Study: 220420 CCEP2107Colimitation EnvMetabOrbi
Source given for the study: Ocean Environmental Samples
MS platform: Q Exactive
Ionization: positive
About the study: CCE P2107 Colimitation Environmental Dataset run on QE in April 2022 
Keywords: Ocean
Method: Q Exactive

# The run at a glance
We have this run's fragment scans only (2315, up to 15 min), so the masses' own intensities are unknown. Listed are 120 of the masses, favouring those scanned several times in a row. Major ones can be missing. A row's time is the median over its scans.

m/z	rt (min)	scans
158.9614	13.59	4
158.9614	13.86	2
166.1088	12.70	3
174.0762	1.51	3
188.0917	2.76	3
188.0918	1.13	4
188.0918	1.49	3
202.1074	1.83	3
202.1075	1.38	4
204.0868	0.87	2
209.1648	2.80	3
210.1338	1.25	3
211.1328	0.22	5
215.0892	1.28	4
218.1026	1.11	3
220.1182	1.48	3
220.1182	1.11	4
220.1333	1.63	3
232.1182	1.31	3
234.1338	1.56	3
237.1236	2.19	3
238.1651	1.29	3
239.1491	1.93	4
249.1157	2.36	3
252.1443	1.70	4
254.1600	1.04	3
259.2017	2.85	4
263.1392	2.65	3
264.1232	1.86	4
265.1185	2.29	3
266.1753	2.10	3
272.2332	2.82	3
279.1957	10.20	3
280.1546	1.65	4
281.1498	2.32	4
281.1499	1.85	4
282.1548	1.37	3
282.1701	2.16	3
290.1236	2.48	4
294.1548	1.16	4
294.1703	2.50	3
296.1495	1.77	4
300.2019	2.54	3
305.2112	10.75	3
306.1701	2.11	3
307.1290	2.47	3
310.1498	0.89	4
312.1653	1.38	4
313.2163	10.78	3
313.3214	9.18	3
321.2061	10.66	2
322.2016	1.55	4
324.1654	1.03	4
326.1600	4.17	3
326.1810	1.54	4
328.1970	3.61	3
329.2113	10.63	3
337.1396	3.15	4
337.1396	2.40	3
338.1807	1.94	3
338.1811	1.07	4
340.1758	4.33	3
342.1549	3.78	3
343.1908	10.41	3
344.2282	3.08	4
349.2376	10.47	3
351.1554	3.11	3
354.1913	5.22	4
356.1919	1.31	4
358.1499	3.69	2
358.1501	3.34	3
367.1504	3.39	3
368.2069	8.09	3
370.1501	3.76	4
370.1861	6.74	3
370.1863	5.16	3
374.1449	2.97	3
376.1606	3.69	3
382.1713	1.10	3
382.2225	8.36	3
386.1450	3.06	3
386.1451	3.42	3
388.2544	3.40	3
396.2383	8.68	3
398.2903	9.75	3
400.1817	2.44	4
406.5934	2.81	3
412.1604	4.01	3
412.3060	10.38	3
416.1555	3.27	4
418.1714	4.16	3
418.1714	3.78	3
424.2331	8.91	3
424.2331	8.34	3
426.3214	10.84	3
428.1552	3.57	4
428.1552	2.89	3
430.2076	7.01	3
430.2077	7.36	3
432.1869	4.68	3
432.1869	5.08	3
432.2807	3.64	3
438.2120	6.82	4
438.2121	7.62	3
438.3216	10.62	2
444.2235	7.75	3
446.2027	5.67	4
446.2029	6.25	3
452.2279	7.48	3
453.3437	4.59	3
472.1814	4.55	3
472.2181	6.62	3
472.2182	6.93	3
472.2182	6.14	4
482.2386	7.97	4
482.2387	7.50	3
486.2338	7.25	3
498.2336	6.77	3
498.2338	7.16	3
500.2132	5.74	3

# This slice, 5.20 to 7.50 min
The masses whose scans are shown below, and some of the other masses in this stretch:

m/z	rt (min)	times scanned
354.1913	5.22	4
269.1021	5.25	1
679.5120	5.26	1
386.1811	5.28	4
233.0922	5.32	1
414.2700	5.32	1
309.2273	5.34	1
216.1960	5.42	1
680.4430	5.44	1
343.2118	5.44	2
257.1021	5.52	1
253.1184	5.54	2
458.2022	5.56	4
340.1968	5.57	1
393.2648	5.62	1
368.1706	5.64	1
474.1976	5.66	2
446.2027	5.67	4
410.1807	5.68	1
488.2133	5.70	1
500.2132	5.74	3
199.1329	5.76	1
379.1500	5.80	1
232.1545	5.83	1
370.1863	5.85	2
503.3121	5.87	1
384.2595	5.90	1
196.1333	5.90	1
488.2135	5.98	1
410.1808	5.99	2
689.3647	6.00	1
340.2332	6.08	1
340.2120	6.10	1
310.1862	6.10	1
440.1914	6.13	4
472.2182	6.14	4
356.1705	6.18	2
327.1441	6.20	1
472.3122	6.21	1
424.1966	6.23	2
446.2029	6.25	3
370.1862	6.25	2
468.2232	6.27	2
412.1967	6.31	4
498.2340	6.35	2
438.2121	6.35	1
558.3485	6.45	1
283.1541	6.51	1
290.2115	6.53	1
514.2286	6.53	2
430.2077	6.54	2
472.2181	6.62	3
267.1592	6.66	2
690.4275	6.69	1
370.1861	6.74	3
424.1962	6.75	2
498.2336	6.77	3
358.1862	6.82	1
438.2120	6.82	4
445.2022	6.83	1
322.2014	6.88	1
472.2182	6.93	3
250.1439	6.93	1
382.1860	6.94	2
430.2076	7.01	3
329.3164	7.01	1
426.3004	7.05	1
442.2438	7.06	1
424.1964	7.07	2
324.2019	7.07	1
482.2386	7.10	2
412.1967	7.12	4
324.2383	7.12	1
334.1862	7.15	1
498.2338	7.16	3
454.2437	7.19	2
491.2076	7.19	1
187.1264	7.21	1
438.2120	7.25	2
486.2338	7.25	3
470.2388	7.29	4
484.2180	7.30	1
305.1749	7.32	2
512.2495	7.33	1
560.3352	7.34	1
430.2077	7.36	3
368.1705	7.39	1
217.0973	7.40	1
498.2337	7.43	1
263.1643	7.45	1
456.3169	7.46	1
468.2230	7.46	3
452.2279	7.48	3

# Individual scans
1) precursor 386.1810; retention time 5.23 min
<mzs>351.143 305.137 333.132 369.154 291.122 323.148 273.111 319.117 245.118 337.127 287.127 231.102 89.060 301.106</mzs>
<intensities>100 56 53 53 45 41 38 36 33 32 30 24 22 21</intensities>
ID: C18H28NO8+; most likely C18H24O8 as [M+NH4]+. No structure assigned.

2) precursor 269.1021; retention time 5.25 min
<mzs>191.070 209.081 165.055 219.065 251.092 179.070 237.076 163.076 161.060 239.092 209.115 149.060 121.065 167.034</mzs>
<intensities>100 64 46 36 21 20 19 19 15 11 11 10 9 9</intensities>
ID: C13H17O6+; most likely C13H16O6 as [M+H]+. No structure assigned. Estimated probability 0.95.
Annotated peaks:
- 251.092 = C13H15O5+ loss of H2O
- 239.092 = C12H15O5+ loss of CH2O
- 237.076 = C12H13O5+ loss of CH4O
- 219.065 = C12H11O4+
- 209.081 = C11H13O4+ loss of C2H4O2
- 191.070 = C11H11O3+ loss of C2H6O3
- 179.070 = C10H11O3+ loss of C3H6O3
- 167.034 = C8H7O4+
- 165.055 = C9H9O3+
- 163.076 = C10H11O2+
- 161.060 = C10H9O2+
- 149.060 = C9H9O2+
- 121.065 = C8H9O+

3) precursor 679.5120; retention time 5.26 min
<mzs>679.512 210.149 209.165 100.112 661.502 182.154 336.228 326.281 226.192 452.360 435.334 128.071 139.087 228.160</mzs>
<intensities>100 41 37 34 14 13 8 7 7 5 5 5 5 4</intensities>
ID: Tentatively O=C1CCCCC(=O)NCCCCCCNC(=O)CCCCC(=O)NCCCCCCNC(=O)CCCCC(=O)NCCCCCCN1 or a related isomer (C36H66N6O6, [M+H]+). Estimated probability 0.51.
Annotated peaks:
- 679.512 = C36H67N6O6+ precursor
- 661.502 = C36H65N6O5+ loss of H2O
- 452.360 = C24H46N5O3+
- 435.334 = C24H43N4O3+
- 336.228 = C18H30N3O3+
- 326.281 = C18H36N3O2+
- 228.160 = C12H22NO3+
- 226.192 = C12H24N3O+
- 210.149 = C12H20NO2+
- 209.165 = C12H21N2O+
- 182.154 = C11H20NO+
- 139.087 = C7H11N2O+
- 128.071 = C6H10NO2+
- 100.112 = C6H14N+
Structure candidates for C36H66N6O6 [M+H]+, most likely first:
- 0.35 O=C1CCCCC(=O)NCCCCCCNC(=O)CCCCC(=O)NCCCCCCNC(=O)CCCCC(=O)NCCCCCCN1
- 0.65 none of these

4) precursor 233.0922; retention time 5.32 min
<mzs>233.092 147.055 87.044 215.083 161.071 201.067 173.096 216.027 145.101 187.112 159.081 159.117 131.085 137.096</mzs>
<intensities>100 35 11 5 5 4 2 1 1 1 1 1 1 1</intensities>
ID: C12H13N2O3+; most likely C12H12N2O3 as [M+H]+. No structure assigned. Estimated probability 0.97.
Annotated peaks:
- 233.092 = C12H13N2O3+ precursor
- 201.067 = C11H9N2O2+ loss of CH4O
- 161.071 = C9H9N2O+ loss of C3H4O2
- 147.055 = C8H7N2O+ loss of C4H6O2
- 87.044 = C4H7O2+
Structure candidates for C12H12N2O3 [M+H]+, most likely first:
- 0.23 methyl 3-(4-oxoquinazolin-3-yl)propanoate, COC(=O)CCn1cnc2ccccc2c1=O
- 0.77 none of these

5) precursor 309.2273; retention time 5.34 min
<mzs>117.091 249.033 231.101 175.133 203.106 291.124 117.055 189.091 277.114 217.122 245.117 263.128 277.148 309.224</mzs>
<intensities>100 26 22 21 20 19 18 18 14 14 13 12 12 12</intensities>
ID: Tentatively PPG (5), CC(O)COC(C)COC(C)COC(C)COC(C)CO or a related isomer (C15H32O6, [M+H]+).

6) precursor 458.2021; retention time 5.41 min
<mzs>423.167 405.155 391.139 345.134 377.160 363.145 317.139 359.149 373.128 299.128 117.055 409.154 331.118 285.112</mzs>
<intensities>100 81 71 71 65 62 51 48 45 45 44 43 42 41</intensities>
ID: C21H32NO10+; most likely C21H28O10 as [M+NH4]+. No structure assigned. Estimated probability 0.97.
Annotated peaks:
- 405.155 = C21H25O8+ loss of 2 H2O + NH3
- 391.139 = C20H23O8+
- 377.160 = C20H25O7+
- 373.128 = C20H21O7+
- 363.145 = C19H23O7+
- 359.149 = C20H23O6+
- 345.134 = C19H21O6+
- 331.118 = C18H19O6+
- 317.139 = C18H21O5+
- 299.128 = C18H19O4+
- 117.055 = C5H9O3+

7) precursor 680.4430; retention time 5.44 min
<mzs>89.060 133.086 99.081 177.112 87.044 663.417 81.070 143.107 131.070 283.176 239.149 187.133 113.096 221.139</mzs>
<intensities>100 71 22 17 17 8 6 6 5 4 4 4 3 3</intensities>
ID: Tentatively OCCOCCOCCOCCOCCOCCOCCCCOCCOCCOCCOCCOCCOCCOCCO or a related isomer (C30H62O15, [M+NH4]+). Estimated probability 0.52.
Annotated peaks:
- 663.417 = C30H63O15+ loss of NH3
- 283.176 = C12H27O7+
- 239.149 = C10H23O6+
- 177.112 = C8H17O4+
- 143.107 = C8H15O2+
- 133.086 = C6H13O3+
- 131.070 = C6H11O3+
- 99.081 = C6H11O+
- 89.060 = C4H9O2+
- 87.044 = C4H7O2+
- 81.070 = C6H9+

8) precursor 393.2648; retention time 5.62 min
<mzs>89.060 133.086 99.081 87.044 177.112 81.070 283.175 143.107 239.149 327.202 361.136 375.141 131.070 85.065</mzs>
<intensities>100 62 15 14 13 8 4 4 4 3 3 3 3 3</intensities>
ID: C23H37O5+ fits the precursor's mass; [M+H]+ of C23H36O5. Structure not assigned.
Annotated peaks:
- 143.107 = C8H15O2+
- 99.081 = C6H11O+
- 87.044 = C4H7O2+
- 81.070 = C6H9+

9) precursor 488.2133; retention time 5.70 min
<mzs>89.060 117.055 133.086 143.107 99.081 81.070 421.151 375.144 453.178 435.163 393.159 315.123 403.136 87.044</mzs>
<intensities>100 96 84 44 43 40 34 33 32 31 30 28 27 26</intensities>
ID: C22H34NO11+; most likely C22H30O11 as [M+NH4]+. No structure assigned. Estimated probability 0.93.
Annotated peaks:
- 375.144 = C20H23O7+
- 143.107 = C8H15O2+
- 133.086 = C6H13O3+
- 117.055 = C5H9O3+
- 99.081 = C6H11O+
- 89.060 = C4H9O2+
- 87.044 = C4H7O2+
- 81.070 = C6H9+

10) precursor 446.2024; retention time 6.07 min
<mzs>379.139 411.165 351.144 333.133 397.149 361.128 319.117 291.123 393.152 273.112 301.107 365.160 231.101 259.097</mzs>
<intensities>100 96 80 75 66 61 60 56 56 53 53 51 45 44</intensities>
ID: C20H32NO10+; most likely C20H28O10 as [M+NH4]+. No structure assigned. Estimated probability 0.97.
Annotated peaks:
- 411.165 = C20H27O9+ loss of H2O + NH3
- 397.149 = C19H25O9+
- 379.139 = C19H23O8+
- 365.160 = C19H25O7+
- 361.128 = C19H21O7+
- 351.144 = C18H23O7+
- 333.133 = C18H21O6+
- 319.117 = C17H19O6+
- 301.107 = C17H17O5+
- 231.101 = C14H15O3+

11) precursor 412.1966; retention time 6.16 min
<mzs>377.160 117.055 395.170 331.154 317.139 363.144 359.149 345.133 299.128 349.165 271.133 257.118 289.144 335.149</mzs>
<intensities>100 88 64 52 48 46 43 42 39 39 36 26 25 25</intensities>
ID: C20H30NO8+; most likely C20H26O8 as [M+NH4]+. No structure assigned. A better scan would help confirm this. Estimated probability 0.89.
Annotated peaks:
- 395.170 = C20H27O8+ loss of NH3
- 377.160 = C20H25O7+ loss of H2O + NH3
- 363.144 = C19H23O7+
- 359.149 = C20H23O6+ loss of 2 H2O + NH3
- 349.165 = C19H25O6+ loss of CH5NO2
- 345.133 = C19H21O6+
- 335.149 = C18H23O6+ loss of C2H7NO2
- 331.154 = C19H23O5+
- 317.139 = C18H21O5+
- 299.128 = C18H19O4+
- 289.144 = C17H21O4+
- 271.133 = C17H19O3+
- 117.055 = C5H9O3+

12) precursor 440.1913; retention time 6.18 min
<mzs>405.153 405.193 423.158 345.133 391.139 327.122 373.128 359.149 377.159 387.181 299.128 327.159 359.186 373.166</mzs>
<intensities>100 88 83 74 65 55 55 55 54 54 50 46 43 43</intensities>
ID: C21H30NO9+; most likely C21H26O9 as [M+NH4]+. No structure assigned. Estimated probability 0.98.
Annotated peaks:
- 391.139 = C20H23O8+
- 377.159 = C20H25O7+ loss of CH5NO2
- 373.128 = C20H21O7+
- 359.149 = C20H23O6+
- 345.133 = C19H21O6+
- 327.159 = C20H23O4+
- 327.122 = C19H19O5+
- 299.128 = C18H19O4+

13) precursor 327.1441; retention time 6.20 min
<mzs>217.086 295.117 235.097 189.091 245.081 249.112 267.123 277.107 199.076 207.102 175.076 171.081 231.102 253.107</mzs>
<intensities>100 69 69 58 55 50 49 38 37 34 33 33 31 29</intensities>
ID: Composition C16H23O7+; not identified further. Estimated probability 1.00.
Annotated peaks:
- 295.117 = C15H19O6+ loss of CH4O
- 277.107 = C15H17O5+
- 267.123 = C14H19O5+ loss of C2H4O2
- 253.107 = C13H17O5+ loss of C3H6O2
- 249.112 = C14H17O4+ loss of C2H6O3
- 245.081 = C14H13O4+
- 235.097 = C13H15O4+ loss of C3H8O3
- 231.102 = C14H15O3+
- 217.086 = C13H13O3+
- 207.102 = C12H15O3+
- 199.076 = C13H11O2+
- 189.091 = C12H13O2+
- 175.076 = C11H11O2+
- 171.081 = C12H11O+

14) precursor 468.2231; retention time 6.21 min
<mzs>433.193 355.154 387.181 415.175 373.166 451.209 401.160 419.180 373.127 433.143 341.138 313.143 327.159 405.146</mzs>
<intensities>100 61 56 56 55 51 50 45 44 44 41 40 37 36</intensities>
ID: Composition C23H34NO9+; not identified further. Estimated probability 0.99.
Annotated peaks:
- 415.175 = C23H27O7+ loss of 2 H2O + NH3
- 401.160 = C22H25O7+
- 387.181 = C22H27O6+
- 373.166 = C21H25O6+
- 355.154 = C21H23O5+
- 341.138 = C20H21O5+
- 327.159 = C20H23O4+

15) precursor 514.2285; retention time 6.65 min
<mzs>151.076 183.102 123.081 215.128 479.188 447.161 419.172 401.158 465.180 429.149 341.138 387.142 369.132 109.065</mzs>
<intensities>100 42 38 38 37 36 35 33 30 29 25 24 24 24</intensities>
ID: C24H36NO11+; most likely C24H32O11 as [M+NH4]+. No structure assigned. Estimated probability 0.95.
Annotated peaks:
- 215.128 = C11H19O4+
- 183.102 = C10H15O3+
- 151.076 = C9H11O2+
- 123.081 = C8H11O+
- 109.065 = C7H9O+

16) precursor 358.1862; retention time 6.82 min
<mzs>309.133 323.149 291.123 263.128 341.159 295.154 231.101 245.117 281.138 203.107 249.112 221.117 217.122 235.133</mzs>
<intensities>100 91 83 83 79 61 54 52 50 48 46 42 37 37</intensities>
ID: C17H28NO7+; most likely C17H24O7 as [M+NH4]+. No structure assigned. Estimated probability 0.98.
Annotated peaks:
- 341.159 = C17H25O7+ loss of NH3
- 323.149 = C17H23O6+ loss of H2O + NH3
- 309.133 = C16H21O6+
- 295.154 = C16H23O5+ loss of CH5NO2
- 291.123 = C16H19O5+
- 281.138 = C15H21O5+ loss of C2H7NO2
- 263.128 = C15H19O4+
- 249.112 = C14H17O4+
- 245.117 = C15H17O3+
- 235.133 = C14H19O3+
- 231.101 = C14H15O3+
- 221.117 = C13H17O3+
- 217.122 = C14H17O2+

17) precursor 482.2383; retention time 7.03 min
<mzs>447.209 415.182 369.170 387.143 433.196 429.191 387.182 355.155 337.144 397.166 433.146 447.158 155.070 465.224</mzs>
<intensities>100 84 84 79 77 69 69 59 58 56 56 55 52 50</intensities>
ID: Composition C24H36NO9+; not identified further.

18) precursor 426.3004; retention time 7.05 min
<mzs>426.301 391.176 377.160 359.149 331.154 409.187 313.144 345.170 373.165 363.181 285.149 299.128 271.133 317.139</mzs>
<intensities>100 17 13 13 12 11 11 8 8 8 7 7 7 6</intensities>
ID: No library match. No formula scored well.

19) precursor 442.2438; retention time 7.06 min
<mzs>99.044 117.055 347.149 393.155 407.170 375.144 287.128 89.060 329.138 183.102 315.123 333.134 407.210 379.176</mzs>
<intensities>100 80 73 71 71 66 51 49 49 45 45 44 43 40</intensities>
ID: C22H36NO8+; most likely C22H32O8 as [M+NH4]+. No structure assigned.

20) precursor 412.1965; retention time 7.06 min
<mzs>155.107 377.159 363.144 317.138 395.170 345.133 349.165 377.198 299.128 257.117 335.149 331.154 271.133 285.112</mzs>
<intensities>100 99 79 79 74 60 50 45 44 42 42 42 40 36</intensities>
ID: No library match. Formula candidates: C20H30NO8+ 0.88. The first would be C20H26O8 as [M+NH4]+. If C20H30NO8+: assigned ions: 395.170 C20H27O8+, 377.159 C20H25O7+, 363.144 C19H23O7+, 349.165 C19H25O6+, 345.133 C19H21O6+, 335.149 C18H23O6+, 331.154 C19H23O5+, 317.138 C18H21O5+, 299.128 C18H19O4+, 285.112 C17H17O4+, 271.133 C17H19O3+, 155.107 C9H15O2+. Precursor loses NH3 to 395.170, H2O + NH3 to 377.159.

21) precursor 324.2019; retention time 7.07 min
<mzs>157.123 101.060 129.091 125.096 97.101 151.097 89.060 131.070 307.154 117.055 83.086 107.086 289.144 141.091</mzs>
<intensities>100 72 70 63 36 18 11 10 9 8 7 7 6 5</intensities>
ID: C14H30NO7+; most likely C14H26O7 as [M+NH4]+. No structure assigned. Estimated probability 0.89.
Annotated peaks:
- 157.123 = C9H17O2+
- 151.097 = C6H15O4+
- 141.091 = C8H13O2+
- 131.070 = C6H11O3+
- 129.091 = C7H13O2+
- 125.096 = C8H13O+
- 117.055 = C5H9O3+
- 107.086 = C8H11+
- 101.060 = C5H9O2+
- 97.101 = C7H13+
- 89.060 = C4H9O2+
- 83.086 = C6H11+

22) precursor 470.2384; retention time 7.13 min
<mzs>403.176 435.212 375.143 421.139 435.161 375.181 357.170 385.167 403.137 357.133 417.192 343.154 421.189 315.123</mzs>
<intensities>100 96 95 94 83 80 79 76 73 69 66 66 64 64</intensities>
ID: C23H36NO9+; most likely C23H32O9 as [M+NH4]+. No structure assigned.

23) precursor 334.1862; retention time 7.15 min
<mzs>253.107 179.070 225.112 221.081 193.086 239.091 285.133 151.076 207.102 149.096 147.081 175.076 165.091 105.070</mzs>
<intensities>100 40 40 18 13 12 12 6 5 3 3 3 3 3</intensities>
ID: C15H28NO7+; most likely C15H24O7 as [M+NH4]+. No structure assigned. Estimated probability 0.97.
Annotated peaks:
- 285.133 = C14H21O6+
- 253.107 = C13H17O5+
- 239.091 = C12H15O5+
- 225.112 = C12H17O4+
- 221.081 = C12H13O4+
- 207.102 = C12H15O3+
- 179.070 = C10H11O3+
- 151.076 = C9H11O2+

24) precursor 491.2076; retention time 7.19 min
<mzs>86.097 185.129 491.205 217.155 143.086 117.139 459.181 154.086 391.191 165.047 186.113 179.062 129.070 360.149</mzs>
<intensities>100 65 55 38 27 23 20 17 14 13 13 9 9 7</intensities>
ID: Ion formula probably C23H37Cl2N2O5+. Estimated probability 0.75.
Annotated peaks:
- 491.205 = C23H37Cl2N2O5+ precursor
- 459.181 = C22H33Cl2N2O4+ loss of CH4O
- 391.191 = C19H33Cl2N2O2+
- 360.149 = C18H28Cl2NO2+
- 217.155 = C10H21N2O3+
- 186.113 = C9H16NO3+
- 185.129 = C9H17N2O2+
- 179.062 = C11H12Cl+
- 165.047 = C10H10Cl+
- 154.086 = C8H12NO2+
- 143.086 = C11H11+
- 129.070 = C10H9+
- 117.139 = C6H17N2+
- 86.097 = C5H12N+

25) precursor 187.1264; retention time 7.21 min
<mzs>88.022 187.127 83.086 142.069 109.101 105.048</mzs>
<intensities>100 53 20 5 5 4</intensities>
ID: [M+H]+ of C9H18N2S, probably 3-cyclohexyl-1,1-dimethylthiourea, CN(C)C(=S)NC1CCCCC1. Estimated probability 0.75.
Annotated peaks:
- 187.127 = C9H19N2S+ precursor
- 142.069 = C7H12NS+ loss of C2H7N
- 109.101 = C8H13+ loss of CH6N2S
- 88.022 = C3H6NS+ loss of C6H13N
- 83.086 = C6H11+ (*C1CCCCC1)
Structure candidates for C9H18N2S [M+H]+, most likely first:
- 0.75 3-cyclohexyl-1,1-dimethylthiourea, CN(C)C(=S)NC1CCCCC1
- 0.25 none of these

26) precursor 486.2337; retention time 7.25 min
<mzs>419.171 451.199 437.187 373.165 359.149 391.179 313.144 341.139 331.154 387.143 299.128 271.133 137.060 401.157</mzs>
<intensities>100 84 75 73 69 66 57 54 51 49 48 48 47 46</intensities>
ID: Composition C23H36NO10+; not identified further. Estimated probability 0.99.
Annotated peaks:
- 419.171 = C22H27O8+
- 387.143 = C21H23O7+
- 373.165 = C21H25O6+
- 359.149 = C20H23O6+
- 341.139 = C20H21O5+
- 137.060 = C8H9O2+

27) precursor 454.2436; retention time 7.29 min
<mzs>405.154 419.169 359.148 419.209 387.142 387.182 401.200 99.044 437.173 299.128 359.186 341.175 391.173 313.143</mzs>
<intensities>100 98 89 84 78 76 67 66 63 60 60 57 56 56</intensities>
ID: C23H36NO8+; most likely C23H32O8 as [M+NH4]+. No structure assigned.

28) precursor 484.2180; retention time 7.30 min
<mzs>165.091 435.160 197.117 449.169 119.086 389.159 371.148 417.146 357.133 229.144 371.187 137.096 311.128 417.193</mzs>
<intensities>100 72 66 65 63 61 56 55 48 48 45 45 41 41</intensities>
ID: Ion formula probably C23H34NO10+. Estimated probability 0.88.
Annotated peaks:
- 389.159 = C21H25O7+
- 371.187 = C22H27O5+
- 371.148 = C21H23O6+
- 357.133 = C20H21O6+
- 229.144 = C12H21O4+
- 197.117 = C11H17O3+
- 165.091 = C10H13O2+
- 137.096 = C9H13O+
- 119.086 = C9H11+

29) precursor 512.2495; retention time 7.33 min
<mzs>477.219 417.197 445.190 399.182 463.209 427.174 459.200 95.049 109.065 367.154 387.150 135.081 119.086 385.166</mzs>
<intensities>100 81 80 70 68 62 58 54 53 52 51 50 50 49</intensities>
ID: C25H38NO10+; most likely C25H34O10 as [M+NH4]+. No structure assigned. Estimated probability 0.94.
Annotated peaks:
- 385.166 = C22H25O6+
- 367.154 = C22H23O5+
- 135.081 = C9H11O+
- 119.086 = C9H11+
- 109.065 = C7H9O+
- 95.049 = C6H7O+

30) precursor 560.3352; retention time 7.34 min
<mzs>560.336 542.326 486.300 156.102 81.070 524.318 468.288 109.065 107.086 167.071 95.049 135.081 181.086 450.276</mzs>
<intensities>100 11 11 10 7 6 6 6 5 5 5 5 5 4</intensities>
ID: A weak lead: LPC 20:4;O, C28H50NO8P, [M+H]+. The call may need more than this one scan. Estimated probability 0.51.
Annotated peaks:
- 560.336 = C28H51NO8P+ precursor
- 542.326 = C28H49NO7P+ loss of H2O
- 486.300 = C25H45NO6P+ loss of C3H6O2
- 468.288 = C25H43NO5P+ loss of C3H8O3
- 181.086 = C10H13O3+
- 167.071 = C9H11O3+
- 156.102 = C8H14NO2+
- 135.081 = C9H11O+
- 109.065 = C7H9O+
- 107.086 = C8H11+
- 95.049 = C6H7O+
- 81.070 = C6H9+

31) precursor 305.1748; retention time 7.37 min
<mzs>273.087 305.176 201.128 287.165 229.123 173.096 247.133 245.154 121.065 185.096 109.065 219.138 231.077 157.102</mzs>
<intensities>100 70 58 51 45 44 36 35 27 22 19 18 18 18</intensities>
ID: Composition C18H25O4+; not identified further. Estimated probability 1.00.
Annotated peaks:
- 305.176 = C18H25O4+ precursor
- 287.165 = C18H23O3+ loss of H2O
- 247.133 = C15H19O3+ loss of C3H6O
- 245.154 = C16H21O2+ loss of C2H4O2
- 229.123 = C15H17O2+ loss of C3H8O2
- 219.138 = C14H19O2+ loss of C4H6O2
- 201.128 = C14H17O+
- 185.096 = C13H13O+
- 173.096 = C12H13O+
- 157.102 = C12H13+
- 121.065 = C8H9O+
- 109.065 = C7H9O+

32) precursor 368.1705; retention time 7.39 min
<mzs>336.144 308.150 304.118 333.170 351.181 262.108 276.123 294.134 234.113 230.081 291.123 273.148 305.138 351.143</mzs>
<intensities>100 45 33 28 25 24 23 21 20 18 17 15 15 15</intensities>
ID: C18H26NO7+; most likely C18H25NO7 as [M+H]+. No structure assigned. Estimated probability 0.87.
Annotated peaks:
- 351.143 = C18H23O7+ loss of NH3
- 336.144 = C17H22NO6+ loss of CH4O
- 308.150 = C16H22NO5+ loss of C2H4O2
- 305.138 = C17H21O5+ loss of CH5NO2
- 304.118 = C16H18NO5+
- 294.134 = C15H20NO5+ loss of C3H6O2
- 291.123 = C16H19O5+ loss of C2H7NO2
- 276.123 = C15H18NO4+ loss of C3H8O3
- 273.148 = C17H21O3+ loss of CH5NO4
- 262.108 = C14H16NO4+
- 234.113 = C13H16NO3+

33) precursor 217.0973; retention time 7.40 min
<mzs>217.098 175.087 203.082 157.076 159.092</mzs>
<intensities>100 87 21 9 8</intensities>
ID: C12H13N2O2+; most likely C12H12N2O2 as [M+H]+. No structure assigned. Estimated probability 0.99.
Annotated peaks:
- 217.098 = C12H13N2O2+ precursor
- 203.082 = C11H11N2O2+ loss of CH2
- 175.087 = C10H11N2O+ loss of C2H2O
- 159.092 = C10H11N2+ loss of C2H2O2
- 157.076 = C10H9N2+ loss of C2H4O2

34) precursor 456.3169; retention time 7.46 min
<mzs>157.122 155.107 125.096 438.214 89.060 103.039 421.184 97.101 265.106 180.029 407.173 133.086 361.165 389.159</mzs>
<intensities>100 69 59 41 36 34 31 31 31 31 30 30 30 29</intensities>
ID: Composition C21H46NO9+; not identified further.

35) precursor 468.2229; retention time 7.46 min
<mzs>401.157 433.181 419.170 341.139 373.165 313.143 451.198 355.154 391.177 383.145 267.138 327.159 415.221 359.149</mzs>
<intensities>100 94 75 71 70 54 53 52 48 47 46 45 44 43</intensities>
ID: Composition C23H34NO9+; not identified further. Estimated probability 1.00.
Annotated peaks:
- 451.198 = C23H31O9+ loss of NH3
- 419.170 = C22H27O8+
- 415.221 = C20H33NO8+•
- 373.165 = C21H25O6+
- 359.149 = C20H23O6+
- 355.154 = C21H23O5+
- 341.139 = C20H21O5+
- 327.159 = C20H23O4+

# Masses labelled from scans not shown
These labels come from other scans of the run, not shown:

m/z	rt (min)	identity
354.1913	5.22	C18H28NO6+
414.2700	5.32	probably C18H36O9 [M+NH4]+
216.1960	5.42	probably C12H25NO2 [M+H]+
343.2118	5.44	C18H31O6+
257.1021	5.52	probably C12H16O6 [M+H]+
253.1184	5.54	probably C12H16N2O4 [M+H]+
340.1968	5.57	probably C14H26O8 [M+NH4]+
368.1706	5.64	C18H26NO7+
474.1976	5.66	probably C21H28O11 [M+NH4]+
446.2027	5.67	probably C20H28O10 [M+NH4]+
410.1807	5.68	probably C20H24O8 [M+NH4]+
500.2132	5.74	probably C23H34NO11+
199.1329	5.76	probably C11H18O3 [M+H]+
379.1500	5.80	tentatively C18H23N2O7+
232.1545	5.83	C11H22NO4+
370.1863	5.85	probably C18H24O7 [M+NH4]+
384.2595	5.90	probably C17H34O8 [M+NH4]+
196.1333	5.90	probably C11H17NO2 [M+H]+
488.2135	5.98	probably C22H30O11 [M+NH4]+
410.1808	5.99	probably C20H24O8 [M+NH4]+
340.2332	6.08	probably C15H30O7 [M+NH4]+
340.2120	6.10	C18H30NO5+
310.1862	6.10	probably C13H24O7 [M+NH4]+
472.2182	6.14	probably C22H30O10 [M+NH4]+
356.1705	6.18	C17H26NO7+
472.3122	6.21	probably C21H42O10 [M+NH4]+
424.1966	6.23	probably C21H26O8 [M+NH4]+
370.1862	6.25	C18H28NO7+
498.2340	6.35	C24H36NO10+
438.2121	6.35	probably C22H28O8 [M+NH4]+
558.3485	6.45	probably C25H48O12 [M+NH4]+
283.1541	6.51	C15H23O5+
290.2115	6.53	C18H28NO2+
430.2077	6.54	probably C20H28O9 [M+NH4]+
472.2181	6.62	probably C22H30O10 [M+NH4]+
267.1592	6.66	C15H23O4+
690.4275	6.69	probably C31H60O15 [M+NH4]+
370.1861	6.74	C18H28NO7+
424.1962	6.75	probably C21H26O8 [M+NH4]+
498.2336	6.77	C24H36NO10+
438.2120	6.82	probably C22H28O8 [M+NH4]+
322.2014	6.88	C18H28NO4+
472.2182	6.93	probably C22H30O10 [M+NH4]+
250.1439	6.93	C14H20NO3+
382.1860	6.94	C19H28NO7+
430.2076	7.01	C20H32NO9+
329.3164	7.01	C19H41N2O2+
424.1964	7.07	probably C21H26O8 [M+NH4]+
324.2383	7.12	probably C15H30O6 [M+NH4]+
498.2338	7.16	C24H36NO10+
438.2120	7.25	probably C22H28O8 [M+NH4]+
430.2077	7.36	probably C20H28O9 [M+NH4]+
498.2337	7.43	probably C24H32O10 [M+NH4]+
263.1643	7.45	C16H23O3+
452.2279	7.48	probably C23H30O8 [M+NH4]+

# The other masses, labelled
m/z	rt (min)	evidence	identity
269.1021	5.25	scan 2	probably C13H16O6 [M+H]+
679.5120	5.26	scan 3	tentatively O=C1CCCCC(=O)NCCCCCCNC(=O)CCCCC(=O)NCCCCCCNC(=O)CCCCC(=O)NCCCCCCN1 or an isomer, C36H66N6O6 [M+H]+, usually a lab contaminant
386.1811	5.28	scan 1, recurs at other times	probably C18H24O8 [M+NH4]+ (perhaps background, or a peak's tail)
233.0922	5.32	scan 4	probably C12H12N2O3 [M+H]+
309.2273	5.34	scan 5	tentatively PPG (5) or an isomer, C15H32O6 [M+H]+, usually a lab contaminant
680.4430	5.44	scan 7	tentatively OCCOCCOCCOCCOCCOCCOCCCCOCCOCCOCCOCCOCCOCCOCCO or an isomer, C30H62O15 [M+NH4]+, usually a lab contaminant
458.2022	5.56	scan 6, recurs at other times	probably C21H28O10 [M+NH4]+ (perhaps background, or a peak's tail)
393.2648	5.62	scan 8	probably C23H36O5 [M+H]+
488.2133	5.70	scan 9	probably C22H30O11 [M+NH4]+
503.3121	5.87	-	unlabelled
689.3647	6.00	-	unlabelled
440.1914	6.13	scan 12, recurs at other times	probably C21H26O9 [M+NH4]+ (perhaps background, or a peak's tail)
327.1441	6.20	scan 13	C16H23O7+
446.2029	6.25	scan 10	probably C20H28O10 [M+NH4]+
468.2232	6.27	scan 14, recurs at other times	C23H34NO9+ (perhaps background, or a peak's tail)
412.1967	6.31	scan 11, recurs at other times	probably C20H26O8 [M+NH4]+ (perhaps background, or a peak's tail)
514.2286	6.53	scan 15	probably C24H32O11 [M+NH4]+
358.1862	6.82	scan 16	probably C17H24O7 [M+NH4]+
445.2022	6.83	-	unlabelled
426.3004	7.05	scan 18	unlabelled
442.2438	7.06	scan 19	probably C22H32O8 [M+NH4]+
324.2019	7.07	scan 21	probably C14H26O7 [M+NH4]+, in a PEG-type series, so probably a contaminant
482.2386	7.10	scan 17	probably C24H36NO9+
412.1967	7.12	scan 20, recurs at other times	unlabelled (perhaps background, or a peak's tail)
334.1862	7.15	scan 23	probably C15H24O7 [M+NH4]+
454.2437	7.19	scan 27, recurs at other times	probably C23H32O8 [M+NH4]+ (perhaps background, or a peak's tail)
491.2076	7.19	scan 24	tentatively C23H37Cl2N2O5+
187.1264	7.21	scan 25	likely 3-cyclohexyl-1,1-dimethylthiourea, C9H18N2S [M+H]+
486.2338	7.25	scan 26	C23H36NO10+
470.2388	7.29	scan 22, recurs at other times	probably C23H32O9 [M+NH4]+ (perhaps background, or a peak's tail)
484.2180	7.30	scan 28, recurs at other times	tentatively C23H34NO10+ (perhaps background, or a peak's tail)
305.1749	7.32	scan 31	C18H25O4+
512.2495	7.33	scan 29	probably C25H34O10 [M+NH4]+
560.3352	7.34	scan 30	tentatively LPC 20:4;O, C28H50NO8P [M+H]+
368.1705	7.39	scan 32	probably C18H25NO7 [M+H]+
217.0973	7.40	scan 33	probably C12H12N2O2 [M+H]+
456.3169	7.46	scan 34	probably C21H46NO9+
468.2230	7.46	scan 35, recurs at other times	C23H34NO9+ (perhaps background, or a peak's tail)